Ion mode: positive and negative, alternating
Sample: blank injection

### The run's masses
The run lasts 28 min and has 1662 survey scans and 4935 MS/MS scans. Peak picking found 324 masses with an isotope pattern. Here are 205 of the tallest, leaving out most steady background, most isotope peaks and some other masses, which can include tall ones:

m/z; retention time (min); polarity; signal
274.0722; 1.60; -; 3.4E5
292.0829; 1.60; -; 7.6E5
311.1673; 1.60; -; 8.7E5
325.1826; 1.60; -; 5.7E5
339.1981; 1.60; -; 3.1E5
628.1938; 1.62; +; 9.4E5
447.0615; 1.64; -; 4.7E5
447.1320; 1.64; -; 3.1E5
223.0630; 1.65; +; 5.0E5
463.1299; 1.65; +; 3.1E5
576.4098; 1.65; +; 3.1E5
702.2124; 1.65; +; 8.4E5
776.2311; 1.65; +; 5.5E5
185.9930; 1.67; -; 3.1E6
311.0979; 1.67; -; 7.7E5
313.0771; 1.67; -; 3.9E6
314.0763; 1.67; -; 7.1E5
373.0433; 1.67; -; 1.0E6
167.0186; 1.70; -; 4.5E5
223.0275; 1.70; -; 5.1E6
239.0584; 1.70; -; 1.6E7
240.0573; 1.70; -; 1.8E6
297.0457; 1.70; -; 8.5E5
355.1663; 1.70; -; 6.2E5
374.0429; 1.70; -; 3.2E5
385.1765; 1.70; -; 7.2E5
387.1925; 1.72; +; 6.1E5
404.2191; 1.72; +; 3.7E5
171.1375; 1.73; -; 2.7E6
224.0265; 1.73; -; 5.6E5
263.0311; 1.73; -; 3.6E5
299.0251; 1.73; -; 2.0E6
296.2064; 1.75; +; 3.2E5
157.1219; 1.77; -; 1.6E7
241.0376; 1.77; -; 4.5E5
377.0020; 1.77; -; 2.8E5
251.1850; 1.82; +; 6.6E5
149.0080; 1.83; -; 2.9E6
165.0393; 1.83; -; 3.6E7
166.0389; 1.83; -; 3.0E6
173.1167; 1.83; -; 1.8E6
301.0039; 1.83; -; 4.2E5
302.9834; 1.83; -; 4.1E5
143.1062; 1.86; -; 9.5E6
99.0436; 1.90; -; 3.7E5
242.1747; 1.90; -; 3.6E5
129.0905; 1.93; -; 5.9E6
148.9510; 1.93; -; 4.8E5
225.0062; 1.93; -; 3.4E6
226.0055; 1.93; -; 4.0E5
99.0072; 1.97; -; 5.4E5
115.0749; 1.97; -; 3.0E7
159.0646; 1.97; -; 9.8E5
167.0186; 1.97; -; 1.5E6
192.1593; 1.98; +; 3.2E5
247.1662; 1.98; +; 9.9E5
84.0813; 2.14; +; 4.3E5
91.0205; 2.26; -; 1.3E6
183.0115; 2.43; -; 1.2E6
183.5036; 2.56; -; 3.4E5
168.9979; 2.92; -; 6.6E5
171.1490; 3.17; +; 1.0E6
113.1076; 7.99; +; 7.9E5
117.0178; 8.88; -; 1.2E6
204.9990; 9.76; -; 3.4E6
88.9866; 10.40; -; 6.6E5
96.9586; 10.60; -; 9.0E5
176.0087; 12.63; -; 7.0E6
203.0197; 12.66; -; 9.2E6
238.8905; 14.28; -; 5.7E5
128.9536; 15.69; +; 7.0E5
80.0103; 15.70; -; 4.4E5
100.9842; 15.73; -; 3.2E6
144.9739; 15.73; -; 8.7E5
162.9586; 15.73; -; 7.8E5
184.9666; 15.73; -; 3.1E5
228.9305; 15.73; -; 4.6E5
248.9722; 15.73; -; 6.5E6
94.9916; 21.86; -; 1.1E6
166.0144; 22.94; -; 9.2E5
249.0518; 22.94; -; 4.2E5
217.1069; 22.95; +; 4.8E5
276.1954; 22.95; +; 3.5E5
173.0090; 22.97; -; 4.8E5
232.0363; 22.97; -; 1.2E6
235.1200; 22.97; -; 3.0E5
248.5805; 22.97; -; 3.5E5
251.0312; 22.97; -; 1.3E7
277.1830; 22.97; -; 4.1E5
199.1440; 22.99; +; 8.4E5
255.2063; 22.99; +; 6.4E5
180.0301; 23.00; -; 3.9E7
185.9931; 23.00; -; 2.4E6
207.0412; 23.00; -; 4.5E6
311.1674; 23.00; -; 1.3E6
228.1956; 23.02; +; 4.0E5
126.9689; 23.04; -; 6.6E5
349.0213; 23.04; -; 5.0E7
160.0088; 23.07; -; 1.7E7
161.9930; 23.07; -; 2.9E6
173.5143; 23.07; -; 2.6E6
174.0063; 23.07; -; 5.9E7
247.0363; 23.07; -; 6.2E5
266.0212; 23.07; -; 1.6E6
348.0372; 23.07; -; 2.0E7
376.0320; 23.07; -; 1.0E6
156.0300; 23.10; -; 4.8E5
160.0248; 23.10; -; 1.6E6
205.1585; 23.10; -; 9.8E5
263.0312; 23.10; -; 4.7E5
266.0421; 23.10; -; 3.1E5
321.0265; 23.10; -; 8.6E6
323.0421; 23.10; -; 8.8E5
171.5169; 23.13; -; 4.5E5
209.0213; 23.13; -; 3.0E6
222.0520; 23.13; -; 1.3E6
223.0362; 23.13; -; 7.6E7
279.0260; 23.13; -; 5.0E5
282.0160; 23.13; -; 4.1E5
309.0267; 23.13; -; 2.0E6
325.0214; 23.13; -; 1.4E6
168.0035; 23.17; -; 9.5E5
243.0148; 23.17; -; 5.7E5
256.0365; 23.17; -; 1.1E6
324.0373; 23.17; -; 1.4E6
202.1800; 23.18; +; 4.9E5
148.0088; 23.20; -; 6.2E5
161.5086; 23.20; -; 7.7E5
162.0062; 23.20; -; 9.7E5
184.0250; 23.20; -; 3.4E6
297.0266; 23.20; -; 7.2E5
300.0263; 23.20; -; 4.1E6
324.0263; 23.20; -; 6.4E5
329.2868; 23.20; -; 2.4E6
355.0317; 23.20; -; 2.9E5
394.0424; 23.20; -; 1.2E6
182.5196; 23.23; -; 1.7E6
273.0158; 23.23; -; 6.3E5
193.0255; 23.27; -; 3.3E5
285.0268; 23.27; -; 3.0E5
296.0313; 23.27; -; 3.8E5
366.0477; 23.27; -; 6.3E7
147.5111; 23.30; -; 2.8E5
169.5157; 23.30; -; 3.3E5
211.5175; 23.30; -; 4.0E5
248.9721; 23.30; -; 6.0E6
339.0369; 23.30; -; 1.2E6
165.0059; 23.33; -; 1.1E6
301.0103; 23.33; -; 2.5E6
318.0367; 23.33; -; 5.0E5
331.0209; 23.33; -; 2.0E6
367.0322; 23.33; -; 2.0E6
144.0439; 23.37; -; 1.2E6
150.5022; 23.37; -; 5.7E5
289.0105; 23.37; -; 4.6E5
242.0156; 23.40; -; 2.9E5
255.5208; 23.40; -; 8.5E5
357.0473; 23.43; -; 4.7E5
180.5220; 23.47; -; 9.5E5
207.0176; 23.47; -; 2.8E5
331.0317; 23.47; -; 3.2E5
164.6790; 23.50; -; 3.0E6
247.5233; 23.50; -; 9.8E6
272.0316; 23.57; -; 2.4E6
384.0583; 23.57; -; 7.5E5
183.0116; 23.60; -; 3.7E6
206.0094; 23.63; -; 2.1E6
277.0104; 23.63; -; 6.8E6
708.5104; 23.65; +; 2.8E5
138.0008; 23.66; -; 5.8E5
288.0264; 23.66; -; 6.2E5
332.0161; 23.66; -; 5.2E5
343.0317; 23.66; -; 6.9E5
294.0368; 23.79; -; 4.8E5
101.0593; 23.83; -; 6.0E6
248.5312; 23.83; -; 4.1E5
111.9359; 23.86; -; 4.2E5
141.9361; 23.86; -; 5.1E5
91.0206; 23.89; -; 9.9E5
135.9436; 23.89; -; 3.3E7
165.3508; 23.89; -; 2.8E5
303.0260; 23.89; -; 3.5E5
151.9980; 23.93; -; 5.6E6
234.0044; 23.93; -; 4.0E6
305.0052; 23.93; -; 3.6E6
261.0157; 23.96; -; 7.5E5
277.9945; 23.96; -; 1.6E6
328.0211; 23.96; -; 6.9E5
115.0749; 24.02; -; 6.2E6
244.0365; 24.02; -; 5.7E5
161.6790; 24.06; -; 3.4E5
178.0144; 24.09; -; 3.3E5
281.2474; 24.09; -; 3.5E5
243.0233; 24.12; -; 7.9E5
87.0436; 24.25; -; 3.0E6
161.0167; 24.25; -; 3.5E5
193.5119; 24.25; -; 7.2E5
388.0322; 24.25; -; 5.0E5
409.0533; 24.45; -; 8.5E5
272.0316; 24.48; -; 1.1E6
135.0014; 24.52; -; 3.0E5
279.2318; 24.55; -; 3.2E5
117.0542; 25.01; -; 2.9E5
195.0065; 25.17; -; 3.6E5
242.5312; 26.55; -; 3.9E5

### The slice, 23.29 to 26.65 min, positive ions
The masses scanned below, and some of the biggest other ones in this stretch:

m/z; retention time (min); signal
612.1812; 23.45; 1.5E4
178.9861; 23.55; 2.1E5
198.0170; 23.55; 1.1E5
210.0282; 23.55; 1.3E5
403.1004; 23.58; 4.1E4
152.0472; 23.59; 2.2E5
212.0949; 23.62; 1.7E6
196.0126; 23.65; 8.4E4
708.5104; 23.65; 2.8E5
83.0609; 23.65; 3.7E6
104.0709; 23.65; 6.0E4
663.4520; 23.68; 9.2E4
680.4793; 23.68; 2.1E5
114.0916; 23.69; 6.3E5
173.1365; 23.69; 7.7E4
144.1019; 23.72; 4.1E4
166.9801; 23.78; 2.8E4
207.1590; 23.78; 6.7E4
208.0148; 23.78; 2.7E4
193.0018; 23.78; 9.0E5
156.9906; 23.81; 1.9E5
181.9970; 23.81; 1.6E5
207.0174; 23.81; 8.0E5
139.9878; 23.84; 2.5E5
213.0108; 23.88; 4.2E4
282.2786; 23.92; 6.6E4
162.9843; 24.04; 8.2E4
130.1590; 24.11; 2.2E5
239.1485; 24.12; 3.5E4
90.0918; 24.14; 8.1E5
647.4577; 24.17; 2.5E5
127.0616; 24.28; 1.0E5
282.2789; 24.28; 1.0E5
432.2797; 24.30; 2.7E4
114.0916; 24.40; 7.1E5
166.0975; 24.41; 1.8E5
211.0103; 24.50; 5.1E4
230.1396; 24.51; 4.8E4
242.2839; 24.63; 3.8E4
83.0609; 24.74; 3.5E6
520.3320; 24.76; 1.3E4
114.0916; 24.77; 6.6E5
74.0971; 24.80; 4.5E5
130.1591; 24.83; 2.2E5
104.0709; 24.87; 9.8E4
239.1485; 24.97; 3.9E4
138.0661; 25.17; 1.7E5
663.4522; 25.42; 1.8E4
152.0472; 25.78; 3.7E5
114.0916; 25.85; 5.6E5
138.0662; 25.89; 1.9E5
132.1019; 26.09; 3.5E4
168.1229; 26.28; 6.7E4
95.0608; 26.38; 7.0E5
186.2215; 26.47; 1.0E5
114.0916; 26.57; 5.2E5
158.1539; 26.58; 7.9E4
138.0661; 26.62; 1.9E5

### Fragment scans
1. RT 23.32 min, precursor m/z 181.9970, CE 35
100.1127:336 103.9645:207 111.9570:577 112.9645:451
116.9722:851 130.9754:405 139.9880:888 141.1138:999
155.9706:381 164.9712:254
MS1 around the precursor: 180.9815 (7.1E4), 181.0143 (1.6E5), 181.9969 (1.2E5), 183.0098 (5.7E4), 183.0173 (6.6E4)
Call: Probably not a sample metabolite as such: nickel adduct ion, NiC4H9N2ONa+. The spectrum may be mixed.

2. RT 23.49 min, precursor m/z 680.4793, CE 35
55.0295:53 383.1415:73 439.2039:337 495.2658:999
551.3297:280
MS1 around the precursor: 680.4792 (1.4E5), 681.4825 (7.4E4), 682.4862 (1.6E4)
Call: Tentatively Tris(2,4-di-tert-butylphenyl)phosphate, CC(C)(C)c1ccc(OP(=O)(Oc2ccc(C(C)(C)C)cc2C(C)(C)C)Oc2ccc(C(C)(C)C)cc2C(C)(C)C)c(C(C)(C)C)c1 or a related isomer (C42H63O4P, [M+NH4]+).
Assigned peaks: 383.1415 C22H24O4P+; 439.2039 C26H32O4P+; 495.2658 C30H40O4P+; 551.3297 C34H48O4P+
Structure candidates for C42H63O4P [M+NH4]+, most likely first: Tris(2,4-di-tert-butylphenyl)phosphate, CC(C)(C)c1ccc(OP(=O)(Oc2ccc(C(C)(C)C)cc2C(C)(C)C)Oc2ccc(C(C)(C)C)cc2C(C)(C)C)c(C(C)(C)C)c1: 46%; tris(3,5-ditert-butylphenyl) phosphate, CC(C)(C)c1cc(OP(=O)(Oc2cc(C(C)(C)C)cc(C(C)(C)C)c2)Oc2cc(C(C)(C)C)cc(C(C)(C)C)c2)cc(C(C)(C)C)c1: 3%; none of these: 51%

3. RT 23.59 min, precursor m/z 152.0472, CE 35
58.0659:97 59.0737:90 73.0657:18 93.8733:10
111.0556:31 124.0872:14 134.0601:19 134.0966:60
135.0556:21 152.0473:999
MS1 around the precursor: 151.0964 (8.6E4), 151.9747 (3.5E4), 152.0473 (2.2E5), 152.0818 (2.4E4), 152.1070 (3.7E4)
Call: C6H11KNO+; most likely C6H11NO as [M+K]+. No structure assigned. This ion alone may not settle the call.
Assigned peaks: 58.0659 C3H8N+; 73.0657 C4H9O+; 152.0473 C6H11KNO+ (precursor)

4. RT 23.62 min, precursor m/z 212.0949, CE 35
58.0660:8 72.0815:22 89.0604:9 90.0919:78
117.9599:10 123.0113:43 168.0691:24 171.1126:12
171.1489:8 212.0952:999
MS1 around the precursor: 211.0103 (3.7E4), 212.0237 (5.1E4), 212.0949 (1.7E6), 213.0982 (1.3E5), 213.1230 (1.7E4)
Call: Ion formula C7H18NO4S+; adduct and structure open.
Assigned peaks: 58.0660 C3H8N+; 72.0815 C4H10N+; 89.0604 C4H9O2+; 90.0919 C4H12NO+; 123.0113 C3H7O3S+; 168.0691 C5H14NO3S+; 212.0952 C7H18NO4S+ (precursor)

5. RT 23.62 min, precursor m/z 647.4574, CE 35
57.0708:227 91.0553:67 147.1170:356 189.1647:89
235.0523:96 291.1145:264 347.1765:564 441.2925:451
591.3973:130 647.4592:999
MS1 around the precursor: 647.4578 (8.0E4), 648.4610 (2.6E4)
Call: Tentatively Irgafos 168, CC(C)(C)c1ccc(OP(Oc2ccc(C(C)(C)C)cc2C(C)(C)C)Oc2ccc(C(C)(C)C)cc2C(C)(C)C)c(C(C)(C)C)c1 (C42H63O3P, [M+H]+).
Assigned peaks: 57.0708 C4H9+; 91.0553 C7H7+; 147.1170 C11H15+; 189.1647 C14H21+; 235.0523 C12H12O3P+; 291.1145 C16H20O3P+; 347.1765 C20H28O3P+; 591.3973 C38H56O3P+; 647.4592 C42H64O3P+ (precursor)
Structure candidates for C42H63O3P [M+H]+, most likely first: Irgafos 168, CC(C)(C)c1ccc(OP(Oc2ccc(C(C)(C)C)cc2C(C)(C)C)Oc2ccc(C(C)(C)C)cc2C(C)(C)C)c(C(C)(C)C)c1: 60%; tris(3,5-ditert-butylphenyl) phosphite, CC(C)(C)c1cc(OP(Oc2cc(C(C)(C)C)cc(C(C)(C)C)c2)Oc2cc(C(C)(C)C)cc(C(C)(C)C)c2)cc(C(C)(C)C)c1: 4%; none of these: 36%

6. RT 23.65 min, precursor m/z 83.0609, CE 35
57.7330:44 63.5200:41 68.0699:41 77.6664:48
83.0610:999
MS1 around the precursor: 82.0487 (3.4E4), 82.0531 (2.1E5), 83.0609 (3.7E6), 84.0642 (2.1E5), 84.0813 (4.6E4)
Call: Best ion formula, uncertain: C4H7N2+. This ion alone may not settle the call.

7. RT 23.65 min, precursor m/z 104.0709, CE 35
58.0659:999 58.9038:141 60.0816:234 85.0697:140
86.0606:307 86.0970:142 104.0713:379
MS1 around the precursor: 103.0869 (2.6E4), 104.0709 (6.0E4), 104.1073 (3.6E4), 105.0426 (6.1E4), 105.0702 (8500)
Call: C4H10NO2+; most likely C4H9NO2 as [M+H]+. No structure assigned.
Assigned peaks: 58.0659 C3H8N+; 60.0816 C3H10N+; 86.0606 C4H8NO+; 104.0713 C4H10NO2+ (precursor)

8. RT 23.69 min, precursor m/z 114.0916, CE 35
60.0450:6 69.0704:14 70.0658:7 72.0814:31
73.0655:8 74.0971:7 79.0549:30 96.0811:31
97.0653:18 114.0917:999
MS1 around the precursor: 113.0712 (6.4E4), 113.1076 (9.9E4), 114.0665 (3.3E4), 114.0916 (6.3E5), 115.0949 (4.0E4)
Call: Tentatively Caprolactam, OC1=NCCCCC1 (C6H11NO, [M+H]+).
Assigned peaks: 60.0450 C2H6NO+; 69.0704 C5H9+; 70.0658 C4H8N+; 72.0814 C4H10N+; 73.0655 C4H9O+; 79.0549 C6H7+; 96.0811 C6H10N+; 97.0653 C6H9O+; 114.0917 C6H12NO+ (precursor)
Structure candidates for C6H11NO [M+H]+, most likely first: Caprolactam, OC1=NCCCCC1: 69%; none of these: 31%

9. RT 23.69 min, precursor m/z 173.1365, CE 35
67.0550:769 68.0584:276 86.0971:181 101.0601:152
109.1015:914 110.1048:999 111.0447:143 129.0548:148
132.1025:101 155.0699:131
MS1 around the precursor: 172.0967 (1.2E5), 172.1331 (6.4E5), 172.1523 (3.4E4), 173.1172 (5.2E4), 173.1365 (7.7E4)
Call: Ion formula C9H18NO2+; adduct and structure open. The selected precursor is its M+1 isotope peak. The spectrum may be mixed.

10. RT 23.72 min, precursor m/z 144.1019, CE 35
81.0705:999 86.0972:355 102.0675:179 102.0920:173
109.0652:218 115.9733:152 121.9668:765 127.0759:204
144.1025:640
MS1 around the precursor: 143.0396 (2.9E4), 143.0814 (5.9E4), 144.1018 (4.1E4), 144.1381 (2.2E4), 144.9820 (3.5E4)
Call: Best ion formula, uncertain: C7H14NO2+. The spectrum may be mixed.
Assigned peaks: 81.0705 C6H9+; 86.0972 C5H12N+; 102.0920 C5H12NO+; 109.0652 C7H9O+; 127.0759 C7H11O2+; 144.1025 C7H14NO2+ (precursor)

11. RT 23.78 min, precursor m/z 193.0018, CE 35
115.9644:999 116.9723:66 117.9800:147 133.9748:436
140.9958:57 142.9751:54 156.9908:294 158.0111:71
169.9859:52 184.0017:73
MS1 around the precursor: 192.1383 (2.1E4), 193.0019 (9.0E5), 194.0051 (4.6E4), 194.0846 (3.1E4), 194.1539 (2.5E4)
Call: Likely inorganic or metal-containing ion.

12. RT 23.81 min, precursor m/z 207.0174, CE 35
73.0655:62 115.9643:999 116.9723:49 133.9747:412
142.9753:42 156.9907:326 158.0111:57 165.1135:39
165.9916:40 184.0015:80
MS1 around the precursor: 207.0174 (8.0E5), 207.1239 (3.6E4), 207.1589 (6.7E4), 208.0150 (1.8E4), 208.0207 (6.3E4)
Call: Likely inorganic or metal-containing ion.

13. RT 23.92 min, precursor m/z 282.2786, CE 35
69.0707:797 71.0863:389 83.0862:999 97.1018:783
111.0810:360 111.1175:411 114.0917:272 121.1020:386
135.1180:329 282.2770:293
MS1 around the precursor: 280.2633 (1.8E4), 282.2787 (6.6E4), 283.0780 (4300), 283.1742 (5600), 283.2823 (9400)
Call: C18H36NO+; most likely C18H35NO as [M+H]+. No structure assigned.
Assigned peaks: 69.0707 C5H9+; 71.0863 C5H11+; 83.0862 C6H11+; 97.1018 C7H13+; 111.0810 C7H11O+; 111.1175 C8H15+; 114.0917 C6H12NO+; 121.1020 C9H13+; 135.1180 C10H15+

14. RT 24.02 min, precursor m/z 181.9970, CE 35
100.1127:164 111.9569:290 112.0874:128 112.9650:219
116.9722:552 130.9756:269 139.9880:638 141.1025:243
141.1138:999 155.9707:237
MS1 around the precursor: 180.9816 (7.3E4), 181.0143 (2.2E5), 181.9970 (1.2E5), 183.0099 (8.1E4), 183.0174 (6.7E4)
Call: Probably not a sample metabolite as such: nickel adduct ion, NiC4H9N2ONa+. The spectrum may be mixed.

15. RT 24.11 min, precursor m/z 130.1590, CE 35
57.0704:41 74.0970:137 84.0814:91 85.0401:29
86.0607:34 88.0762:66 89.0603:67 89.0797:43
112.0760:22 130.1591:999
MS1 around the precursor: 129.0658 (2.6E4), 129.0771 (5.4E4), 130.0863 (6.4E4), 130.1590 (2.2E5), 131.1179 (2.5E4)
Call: Ion formula C8H20N+; adduct and structure open.

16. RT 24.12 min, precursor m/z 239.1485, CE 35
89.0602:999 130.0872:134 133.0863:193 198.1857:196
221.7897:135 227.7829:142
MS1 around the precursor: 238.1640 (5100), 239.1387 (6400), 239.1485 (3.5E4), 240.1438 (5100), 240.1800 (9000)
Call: Tentatively pentaethylene glycol, OCCOCCOCCOCCOCCO (C10H22O6, [M+H]+).
Assigned peaks: 89.0602 C4H9O2+; 133.0863 C6H13O3+
Structure candidates for C10H22O6 [M+H]+, most likely first: pentaethylene glycol, OCCOCCOCCOCCOCCO: 65%; none of these: 35%

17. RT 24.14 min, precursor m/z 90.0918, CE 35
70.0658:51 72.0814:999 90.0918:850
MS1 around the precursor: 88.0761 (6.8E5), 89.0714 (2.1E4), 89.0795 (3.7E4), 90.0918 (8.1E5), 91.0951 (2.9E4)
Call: Tentatively Dimethylethanolamine, CN(C)CCO or a related isomer (C4H11NO, [M+H]+).
Assigned peaks: 72.0814 C4H10N+; 90.0918 C4H12NO+ (precursor)
Structure candidates for C4H11NO [M+H]+, most likely first: Dimethylethanolamine, CN(C)CCO: 45%; none of these: 55%

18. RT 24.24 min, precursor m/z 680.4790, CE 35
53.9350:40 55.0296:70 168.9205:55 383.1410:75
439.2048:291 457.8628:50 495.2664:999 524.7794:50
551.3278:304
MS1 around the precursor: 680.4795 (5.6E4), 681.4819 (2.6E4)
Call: Tentatively Tris(2,4-di-tert-butylphenyl)phosphate, CC(C)(C)c1ccc(OP(=O)(Oc2ccc(C(C)(C)C)cc2C(C)(C)C)Oc2ccc(C(C)(C)C)cc2C(C)(C)C)c(C(C)(C)C)c1 or a related isomer (C42H63O4P, [M+NH4]+).
Assigned peaks: 383.1410 C22H24O4P+; 439.2048 C26H32O4P+; 495.2664 C30H40O4P+; 551.3278 C34H48O4P+
Structure candidates for C42H63O4P [M+NH4]+, most likely first: Tris(2,4-di-tert-butylphenyl)phosphate, CC(C)(C)c1ccc(OP(=O)(Oc2ccc(C(C)(C)C)cc2C(C)(C)C)Oc2ccc(C(C)(C)C)cc2C(C)(C)C)c(C(C)(C)C)c1: 46%; tris(3,5-ditert-butylphenyl) phosphate, CC(C)(C)c1cc(OP(=O)(Oc2cc(C(C)(C)C)cc(C(C)(C)C)c2)Oc2cc(C(C)(C)C)cc(C(C)(C)C)c2)cc(C(C)(C)C)c1: 3%; none of these: 51%

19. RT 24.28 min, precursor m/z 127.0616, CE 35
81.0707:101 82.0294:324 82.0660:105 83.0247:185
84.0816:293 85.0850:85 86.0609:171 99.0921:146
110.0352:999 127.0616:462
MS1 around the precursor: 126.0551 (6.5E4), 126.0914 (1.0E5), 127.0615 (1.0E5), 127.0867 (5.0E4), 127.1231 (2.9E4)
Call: C4H7N4O+; most likely C4H6N4O as [M+H]+. No structure assigned.
Assigned peaks: 83.0247 C3H3N2O+; 110.0352 C4H4N3O+; 127.0616 C4H7N4O+ (precursor)
Structure candidates for C4H6N4O [M+H]+, most likely first: 5-Aminoimidazole-4-carboxamide, NC(=O)c1nc[nH]c1N: 24%; none of these: 76%

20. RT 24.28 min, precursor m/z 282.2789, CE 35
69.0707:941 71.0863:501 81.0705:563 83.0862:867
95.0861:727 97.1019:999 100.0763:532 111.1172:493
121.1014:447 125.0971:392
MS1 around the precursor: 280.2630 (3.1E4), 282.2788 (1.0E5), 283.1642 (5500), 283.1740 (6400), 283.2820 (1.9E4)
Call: Best ion formula, uncertain: C18H36NO+. This spectrum alone may not be enough to confirm it.
Assigned peaks: 69.0707 C5H9+; 71.0863 C5H11+; 81.0705 C6H9+; 83.0862 C6H11+; 95.0861 C7H11+; 97.1019 C7H13+; 100.0763 C5H10NO+; 111.1172 C8H15+; 121.1014 C9H13+; 125.0971 C8H13O+

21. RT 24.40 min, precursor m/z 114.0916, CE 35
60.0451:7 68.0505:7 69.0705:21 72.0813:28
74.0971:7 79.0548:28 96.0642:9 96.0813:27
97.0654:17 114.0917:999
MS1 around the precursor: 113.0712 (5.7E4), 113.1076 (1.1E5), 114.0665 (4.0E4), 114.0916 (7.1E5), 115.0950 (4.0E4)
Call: Tentatively Caprolactam, OC1=NCCCCC1 (C6H11NO, [M+H]+).
Assigned peaks: 60.0451 C2H6NO+; 68.0505 C4H6N+; 69.0705 C5H9+; 72.0813 C4H10N+; 79.0548 C6H7+; 96.0813 C6H10N+; 97.0654 C6H9O+; 114.0917 C6H12NO+ (precursor)
Structure candidates for C6H11NO [M+H]+, most likely first: Caprolactam, OC1=NCCCCC1: 69%; none of these: 31%

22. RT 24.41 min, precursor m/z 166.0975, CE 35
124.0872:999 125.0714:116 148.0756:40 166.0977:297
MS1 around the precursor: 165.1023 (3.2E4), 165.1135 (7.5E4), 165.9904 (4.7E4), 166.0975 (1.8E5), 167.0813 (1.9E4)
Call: Best ion formula, uncertain: C8H12N3O+.
Assigned peaks: 124.0872 C6H10N3+; 125.0714 C6H9N2O+; 166.0977 C8H12N3O+ (precursor)
Structure candidates for C8H11N3O [M+H]+, most likely first: CC(=O)Nc1ccc(C)c(N)n1 (in silico): 7%; CC(=O)Nc1nc(N)ccc1C (in silico): 4%; CC(=O)Nc1cc(C)cc(N)n1 (in silico): 3%; none of these: 86%

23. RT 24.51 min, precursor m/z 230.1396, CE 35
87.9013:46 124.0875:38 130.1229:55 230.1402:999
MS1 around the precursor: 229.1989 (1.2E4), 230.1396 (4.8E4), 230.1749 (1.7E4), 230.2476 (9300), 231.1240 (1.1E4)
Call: Best ion formula, uncertain: C12H16N5+. This ion alone may not settle the call.

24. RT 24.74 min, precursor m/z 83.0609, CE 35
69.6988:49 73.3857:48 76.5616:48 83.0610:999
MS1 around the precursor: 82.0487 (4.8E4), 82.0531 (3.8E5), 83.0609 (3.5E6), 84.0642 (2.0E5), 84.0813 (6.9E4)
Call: Ion formula C4H7N2+; adduct and structure open. Possibly formed in the source.

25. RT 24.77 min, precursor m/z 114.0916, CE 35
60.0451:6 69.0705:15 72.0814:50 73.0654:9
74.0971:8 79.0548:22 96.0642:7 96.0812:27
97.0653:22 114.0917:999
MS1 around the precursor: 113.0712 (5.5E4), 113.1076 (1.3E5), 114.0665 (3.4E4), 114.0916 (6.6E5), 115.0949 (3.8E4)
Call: Tentatively Caprolactam, OC1=NCCCCC1 (C6H11NO, [M+H]+).
Assigned peaks: 60.0451 C2H6NO+; 69.0705 C5H9+; 72.0814 C4H10N+; 73.0654 C4H9O+; 79.0548 C6H7+; 96.0812 C6H10N+; 97.0653 C6H9O+; 114.0917 C6H12NO+ (precursor)
Structure candidates for C6H11NO [M+H]+, most likely first: Caprolactam, OC1=NCCCCC1: 67%; none of these: 33%

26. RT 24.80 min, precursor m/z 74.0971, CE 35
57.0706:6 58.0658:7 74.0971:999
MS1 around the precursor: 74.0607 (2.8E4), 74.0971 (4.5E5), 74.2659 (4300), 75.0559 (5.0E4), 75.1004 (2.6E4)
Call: C4H12N+; most likely C4H11N as [M+H]+. No structure assigned. A better scan would help confirm this.
Assigned peaks: 57.0706 C4H9+; 58.0658 C3H8N+; 74.0971 C4H12N+ (precursor)
Structure candidates for C4H11N [M+H]+, most likely first: N-Butylamine, CCCCN: 31%; Diethylamine, CCNCC: 15%; Sec-Butylamine, CCC(C)N: 12%; Isobutylamine, CC(C)CN: 3%; N,N-Dimethylethylamine, CCN(C)C: 3%; none of these: 36%

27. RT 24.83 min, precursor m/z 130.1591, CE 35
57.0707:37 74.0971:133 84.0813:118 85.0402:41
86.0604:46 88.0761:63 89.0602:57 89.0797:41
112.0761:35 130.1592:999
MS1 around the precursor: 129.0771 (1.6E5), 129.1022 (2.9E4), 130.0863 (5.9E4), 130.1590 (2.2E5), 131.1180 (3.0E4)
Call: Best ion formula, uncertain: C8H20N+.

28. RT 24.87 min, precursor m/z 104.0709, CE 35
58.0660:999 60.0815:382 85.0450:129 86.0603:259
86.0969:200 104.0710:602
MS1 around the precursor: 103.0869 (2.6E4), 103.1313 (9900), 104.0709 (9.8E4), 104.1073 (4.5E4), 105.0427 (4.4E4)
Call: C4H10NO2+; most likely C4H9NO2 as [M+H]+. No structure assigned.
Assigned peaks: 58.0660 C3H8N+; 60.0815 C3H10N+; 86.0603 C4H8NO+; 104.0710 C4H10NO2+ (precursor)
Structure candidates for C4H9NO2 [M+H]+, most likely first: 3-amino-1-hydroxybutan-2-one, CC(N)C(=O)CO: 5%; N-Ethylglycine, CCNCC(=O)O: 4%; 2-(dimethylamino)-2-hydroxyacetaldehyde, CN(C)C(O)C=O: 4%; none of these: 87%

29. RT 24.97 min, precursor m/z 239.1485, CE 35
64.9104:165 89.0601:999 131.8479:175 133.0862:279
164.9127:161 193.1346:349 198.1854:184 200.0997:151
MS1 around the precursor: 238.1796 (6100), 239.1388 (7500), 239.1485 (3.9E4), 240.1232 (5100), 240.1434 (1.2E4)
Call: Likely pentaethylene glycol, OCCOCCOCCOCCOCCO (C10H22O6, [M+H]+).
Assigned peaks: 89.0601 C4H9O2+; 133.0862 C6H13O3+
Structure candidates for C10H22O6 [M+H]+, most likely first: pentaethylene glycol, OCCOCCOCCOCCOCCO: 71%; none of these: 29%

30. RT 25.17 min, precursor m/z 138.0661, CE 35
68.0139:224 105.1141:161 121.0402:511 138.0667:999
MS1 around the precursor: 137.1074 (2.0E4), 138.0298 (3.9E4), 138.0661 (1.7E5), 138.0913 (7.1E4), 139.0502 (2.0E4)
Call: Best ion formula, uncertain: C6H8N3O+.
Assigned peaks: 68.0139 C3H2NO+; 121.0402 C6H5N2O+; 138.0667 C6H8N3O+ (precursor)
Structure candidates for C6H7N3O [M+H]+, most likely first: isoniazid, NNC(=O)c1ccncc1: 32%; Nicotinic acid hydrazide, NNC(=O)c1cccnc1: 4%; none of these: 64%

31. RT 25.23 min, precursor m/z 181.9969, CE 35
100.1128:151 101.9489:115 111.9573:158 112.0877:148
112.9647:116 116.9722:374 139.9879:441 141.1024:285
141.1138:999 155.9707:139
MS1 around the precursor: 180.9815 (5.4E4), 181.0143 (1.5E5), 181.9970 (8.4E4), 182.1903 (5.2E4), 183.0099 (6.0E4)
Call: Probably not a sample metabolite as such: nickel adduct ion, NiC4H9N2ONa+. The spectrum may be mixed.

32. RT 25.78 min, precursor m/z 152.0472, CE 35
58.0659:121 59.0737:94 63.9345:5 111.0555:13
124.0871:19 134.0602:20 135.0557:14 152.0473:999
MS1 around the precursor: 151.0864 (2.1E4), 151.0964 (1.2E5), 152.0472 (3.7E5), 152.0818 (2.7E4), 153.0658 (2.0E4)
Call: Tentatively Caprolactam, OC1=NCCCCC1 (C6H11NO, [M+K]+). This ion alone may not settle the call.
Assigned peaks: 58.0659 C3H8N+; 152.0473 C6H11KNO+ (precursor)

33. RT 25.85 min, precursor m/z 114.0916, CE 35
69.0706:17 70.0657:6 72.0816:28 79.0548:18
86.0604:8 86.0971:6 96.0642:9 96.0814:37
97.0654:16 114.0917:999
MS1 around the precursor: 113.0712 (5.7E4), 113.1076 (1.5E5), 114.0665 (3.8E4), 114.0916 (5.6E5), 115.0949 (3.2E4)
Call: C6H12NO+; most likely C6H11NO as [M+H]+. No structure assigned.
Assigned peaks: 69.0706 C5H9+; 70.0657 C4H8N+; 72.0816 C4H10N+; 79.0548 C6H7+; 86.0604 C4H8NO+; 86.0971 C5H12N+; 96.0814 C6H10N+; 97.0654 C6H9O+; 114.0917 C6H12NO+ (precursor)
Structure candidates for C6H11NO [M+H]+, most likely first: Caprolactam, OC1=NCCCCC1: 26%; 3-iminohexan-2-one, CCCC(=N)C(C)=O: 11%; 1-imino-4-methylpentan-2-one, CC(C)CC(=O)C=N: 3%; none of these: 60%

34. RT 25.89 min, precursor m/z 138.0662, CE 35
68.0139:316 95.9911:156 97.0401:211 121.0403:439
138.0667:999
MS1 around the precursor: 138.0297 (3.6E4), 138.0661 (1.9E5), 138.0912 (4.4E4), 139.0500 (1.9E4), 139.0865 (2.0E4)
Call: Ion formula C6H8N3O+; adduct and structure open. A better scan would help confirm this.
Assigned peaks: 68.0139 C3H2NO+; 97.0401 C4H5N2O+; 121.0403 C6H5N2O+; 138.0667 C6H8N3O+ (precursor)

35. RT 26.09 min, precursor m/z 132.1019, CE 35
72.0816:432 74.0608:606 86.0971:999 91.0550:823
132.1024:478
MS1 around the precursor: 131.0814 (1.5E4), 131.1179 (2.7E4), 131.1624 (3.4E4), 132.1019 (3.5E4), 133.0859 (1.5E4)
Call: C6H14NO2+; most likely C6H13NO2 as [M+H]+. No structure assigned.
Assigned peaks: 72.0816 C4H10N+; 74.0608 C3H8NO+; 86.0971 C5H12N+; 132.1024 C6H14NO2+ (precursor)
Structure candidates for C6H13NO2 [M+H]+, most likely first: Isoleucine, CCC(C)C(N)C(=O)O: 26%; Leucine, CC(C)CC(N)C(=O)O: 3%; none of these: 71%

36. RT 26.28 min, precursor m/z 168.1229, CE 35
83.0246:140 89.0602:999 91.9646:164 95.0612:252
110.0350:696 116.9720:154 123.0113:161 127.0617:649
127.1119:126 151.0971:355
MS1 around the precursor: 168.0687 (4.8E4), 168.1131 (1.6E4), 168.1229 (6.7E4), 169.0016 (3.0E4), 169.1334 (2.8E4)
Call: Tentatively Triethylene glycol, OCCOCCOCCO or a related isomer (C6H14O4, [M+NH4]+). The spectrum may be mixed.

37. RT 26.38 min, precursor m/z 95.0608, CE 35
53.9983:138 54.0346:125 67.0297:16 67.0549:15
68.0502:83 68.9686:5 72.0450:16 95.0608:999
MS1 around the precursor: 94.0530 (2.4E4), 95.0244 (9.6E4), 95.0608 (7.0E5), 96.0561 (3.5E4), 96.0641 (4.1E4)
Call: Ion formula C5H7N2+; adduct and structure open.
Assigned peaks: 54.0346 C3H4N+; 67.0297 C3H3N2+; 68.0502 C4H6N+; 95.0608 C5H7N2+ (precursor)

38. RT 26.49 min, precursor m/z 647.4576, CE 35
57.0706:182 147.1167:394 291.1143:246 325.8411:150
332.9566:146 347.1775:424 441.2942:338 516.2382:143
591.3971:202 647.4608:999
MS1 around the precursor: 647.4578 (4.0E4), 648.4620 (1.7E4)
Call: C42H64O3P+; most likely C42H63O3P as [M+H]+. No structure assigned. A better scan would help confirm this.
Assigned peaks: 57.0706 C4H9+; 147.1167 C11H15+; 291.1143 C16H20O3P+; 591.3971 C38H56O3P+; 647.4608 C42H64O3P+ (precursor)

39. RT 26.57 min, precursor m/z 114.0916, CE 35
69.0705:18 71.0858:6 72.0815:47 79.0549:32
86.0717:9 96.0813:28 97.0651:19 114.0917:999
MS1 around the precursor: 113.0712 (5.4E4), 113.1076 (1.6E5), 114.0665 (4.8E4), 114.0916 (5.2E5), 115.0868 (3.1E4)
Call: Tentatively Caprolactam, OC1=NCCCCC1 (C6H11NO, [M+H]+).
Assigned peaks: 69.0705 C5H9+; 71.0858 C5H11+; 72.0815 C4H10N+; 79.0549 C6H7+; 96.0813 C6H10N+; 97.0651 C6H9O+; 114.0917 C6H12NO+ (precursor)
Structure candidates for C6H11NO [M+H]+, most likely first: Caprolactam, OC1=NCCCCC1: 70%; none of these: 30%

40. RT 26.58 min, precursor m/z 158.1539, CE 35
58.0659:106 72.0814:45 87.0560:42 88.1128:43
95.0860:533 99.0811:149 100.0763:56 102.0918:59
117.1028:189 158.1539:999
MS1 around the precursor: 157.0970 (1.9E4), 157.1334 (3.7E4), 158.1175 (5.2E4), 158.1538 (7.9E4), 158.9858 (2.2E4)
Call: C9H20NO+; most likely C9H19NO as [M+H]+. No structure assigned. The spectrum may be mixed.
Assigned peaks: 58.0659 C3H8N+; 72.0814 C4H10N+; 88.1128 C5H14N+; 95.0860 C7H11+; 99.0811 C6H11O+; 100.0763 C5H10NO+; 102.0918 C5H12NO+; 158.1539 C9H20NO+ (precursor)

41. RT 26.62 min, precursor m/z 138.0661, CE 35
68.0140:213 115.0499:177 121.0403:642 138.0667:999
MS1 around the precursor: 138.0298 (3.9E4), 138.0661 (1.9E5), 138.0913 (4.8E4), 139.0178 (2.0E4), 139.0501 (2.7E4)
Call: C6H8N3O+; most likely C6H7N3O as [M+H]+. No structure assigned. A better scan would help confirm this.
Assigned peaks: 68.0140 C3H2NO+; 121.0403 C6H5N2O+; 138.0667 C6H8N3O+ (precursor)

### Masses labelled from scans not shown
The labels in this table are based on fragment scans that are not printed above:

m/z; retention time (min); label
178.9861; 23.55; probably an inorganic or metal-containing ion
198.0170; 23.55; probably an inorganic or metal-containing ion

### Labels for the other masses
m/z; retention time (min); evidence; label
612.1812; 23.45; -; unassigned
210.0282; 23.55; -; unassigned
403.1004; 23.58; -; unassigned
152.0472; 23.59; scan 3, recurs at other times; probably C6H11NO [M+K]+ (perhaps background, or a peak's tail)
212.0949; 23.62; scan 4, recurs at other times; C7H18NO4S+ (perhaps background, or a peak's tail)
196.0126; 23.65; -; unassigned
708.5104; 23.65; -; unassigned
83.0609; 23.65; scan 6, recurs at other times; tentatively C4H7N2+ (perhaps background, or a peak's tail)
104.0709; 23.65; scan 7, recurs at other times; probably C4H9NO2 [M+H]+ (perhaps background, or a peak's tail)
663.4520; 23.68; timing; probably [M+H]+ of the molecule that gives 680.4793 (tentatively Tris(2,4-di-tert-butylphenyl)phosphate or an isomer), usually a lab contaminant
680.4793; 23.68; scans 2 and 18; tentatively Tris(2,4-di-tert-butylphenyl)phosphate or an isomer, C42H63O4P [M+NH4]+, usually a lab contaminant
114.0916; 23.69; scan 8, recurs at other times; tentatively Caprolactam, C6H11NO [M+H]+, usually a lab contaminant (perhaps background, or a peak's tail)
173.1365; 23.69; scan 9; perhaps an isotope peak of C9H18NO2+
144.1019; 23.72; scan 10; tentatively C7H14NO2+ (the spectrum may be mixed)
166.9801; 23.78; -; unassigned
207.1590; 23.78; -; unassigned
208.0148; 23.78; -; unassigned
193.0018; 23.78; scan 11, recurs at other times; probably an inorganic or metal-containing ion (perhaps background, or a peak's tail)
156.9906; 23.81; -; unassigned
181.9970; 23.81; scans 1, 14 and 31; probably a nickel adduct ion
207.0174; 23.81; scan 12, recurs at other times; probably an inorganic or metal-containing ion (perhaps background, or a peak's tail)
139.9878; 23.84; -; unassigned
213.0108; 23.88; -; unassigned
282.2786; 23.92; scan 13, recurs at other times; probably C18H35NO [M+H]+ (perhaps background, or a peak's tail)
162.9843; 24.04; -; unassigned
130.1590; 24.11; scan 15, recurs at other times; probably C8H20N+ (perhaps background, or a peak's tail)
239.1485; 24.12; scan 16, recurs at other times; tentatively pentaethylene glycol, C10H22O6 [M+H]+, usually a lab contaminant (perhaps background, or a peak's tail)
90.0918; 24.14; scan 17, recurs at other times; tentatively Dimethylethanolamine or an isomer, C4H11NO [M+H]+ (perhaps background, or a peak's tail)
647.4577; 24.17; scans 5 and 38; tentatively Irgafos 168, C42H63O3P [M+H]+, usually a lab contaminant
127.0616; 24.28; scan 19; probably C4H6N4O [M+H]+
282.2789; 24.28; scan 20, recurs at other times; tentatively C18H36NO+ (perhaps background, or a peak's tail)
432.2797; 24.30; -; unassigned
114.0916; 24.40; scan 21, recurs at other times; tentatively Caprolactam, C6H11NO [M+H]+, usually a lab contaminant (perhaps background, or a peak's tail)
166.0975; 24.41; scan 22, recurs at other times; tentatively C8H12N3O+ (perhaps background, or a peak's tail)
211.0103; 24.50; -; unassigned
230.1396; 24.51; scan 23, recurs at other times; tentatively C12H16N5+ (perhaps background, or a peak's tail)
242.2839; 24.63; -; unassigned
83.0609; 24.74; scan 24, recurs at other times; probably C4H7N2+ (perhaps background, or a peak's tail)
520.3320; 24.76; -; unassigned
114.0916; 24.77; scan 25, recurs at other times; tentatively Caprolactam, C6H11NO [M+H]+, usually a lab contaminant (perhaps background, or a peak's tail)
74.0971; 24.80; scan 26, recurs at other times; probably C4H11N [M+H]+ (perhaps background, or a peak's tail)
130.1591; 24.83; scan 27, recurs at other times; tentatively C8H20N+ (perhaps background, or a peak's tail)
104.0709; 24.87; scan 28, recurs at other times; probably C4H9NO2 [M+H]+ (perhaps background, or a peak's tail)
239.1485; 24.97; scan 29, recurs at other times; likely pentaethylene glycol, C10H22O6 [M+H]+, usually a lab contaminant (perhaps background, or a peak's tail)
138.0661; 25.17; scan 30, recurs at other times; tentatively C6H8N3O+ (perhaps background, or a peak's tail)
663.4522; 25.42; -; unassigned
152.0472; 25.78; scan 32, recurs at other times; tentatively Caprolactam, C6H11NO [M+K]+, usually a lab contaminant (perhaps background, or a peak's tail)
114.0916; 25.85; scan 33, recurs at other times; probably C6H11NO [M+H]+ (perhaps background, or a peak's tail)
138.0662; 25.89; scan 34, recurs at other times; probably C6H8N3O+ (perhaps background, or a peak's tail)
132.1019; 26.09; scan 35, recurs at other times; probably C6H13NO2 [M+H]+ (perhaps background, or a peak's tail)
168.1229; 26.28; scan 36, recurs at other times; tentatively Triethylene glycol or an isomer, C6H14O4 [M+NH4]+ (the spectrum may be mixed), usually a lab contaminant (perhaps background, or a peak's tail)
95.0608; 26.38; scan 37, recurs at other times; C5H7N2+ (perhaps background, or a peak's tail)
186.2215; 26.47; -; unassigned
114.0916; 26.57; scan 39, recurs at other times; tentatively Caprolactam, C6H11NO [M+H]+, usually a lab contaminant (perhaps background, or a peak's tail)
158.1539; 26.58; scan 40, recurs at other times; probably C9H19NO [M+H]+ (the spectrum may be mixed) (perhaps background, or a peak's tail)
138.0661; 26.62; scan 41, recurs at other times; probably C6H7N3O [M+H]+ (perhaps background, or a peak's tail)

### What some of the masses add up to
- At 23.68 min, 2 masses probably come from one molecule, tentatively Tris(2,4-di-tert-butylphenyl)phosphate or an isomer (C42H63O4P), usually a lab contaminant: 680.4793 [M+NH4]+ and 663.4520 [M+H]+.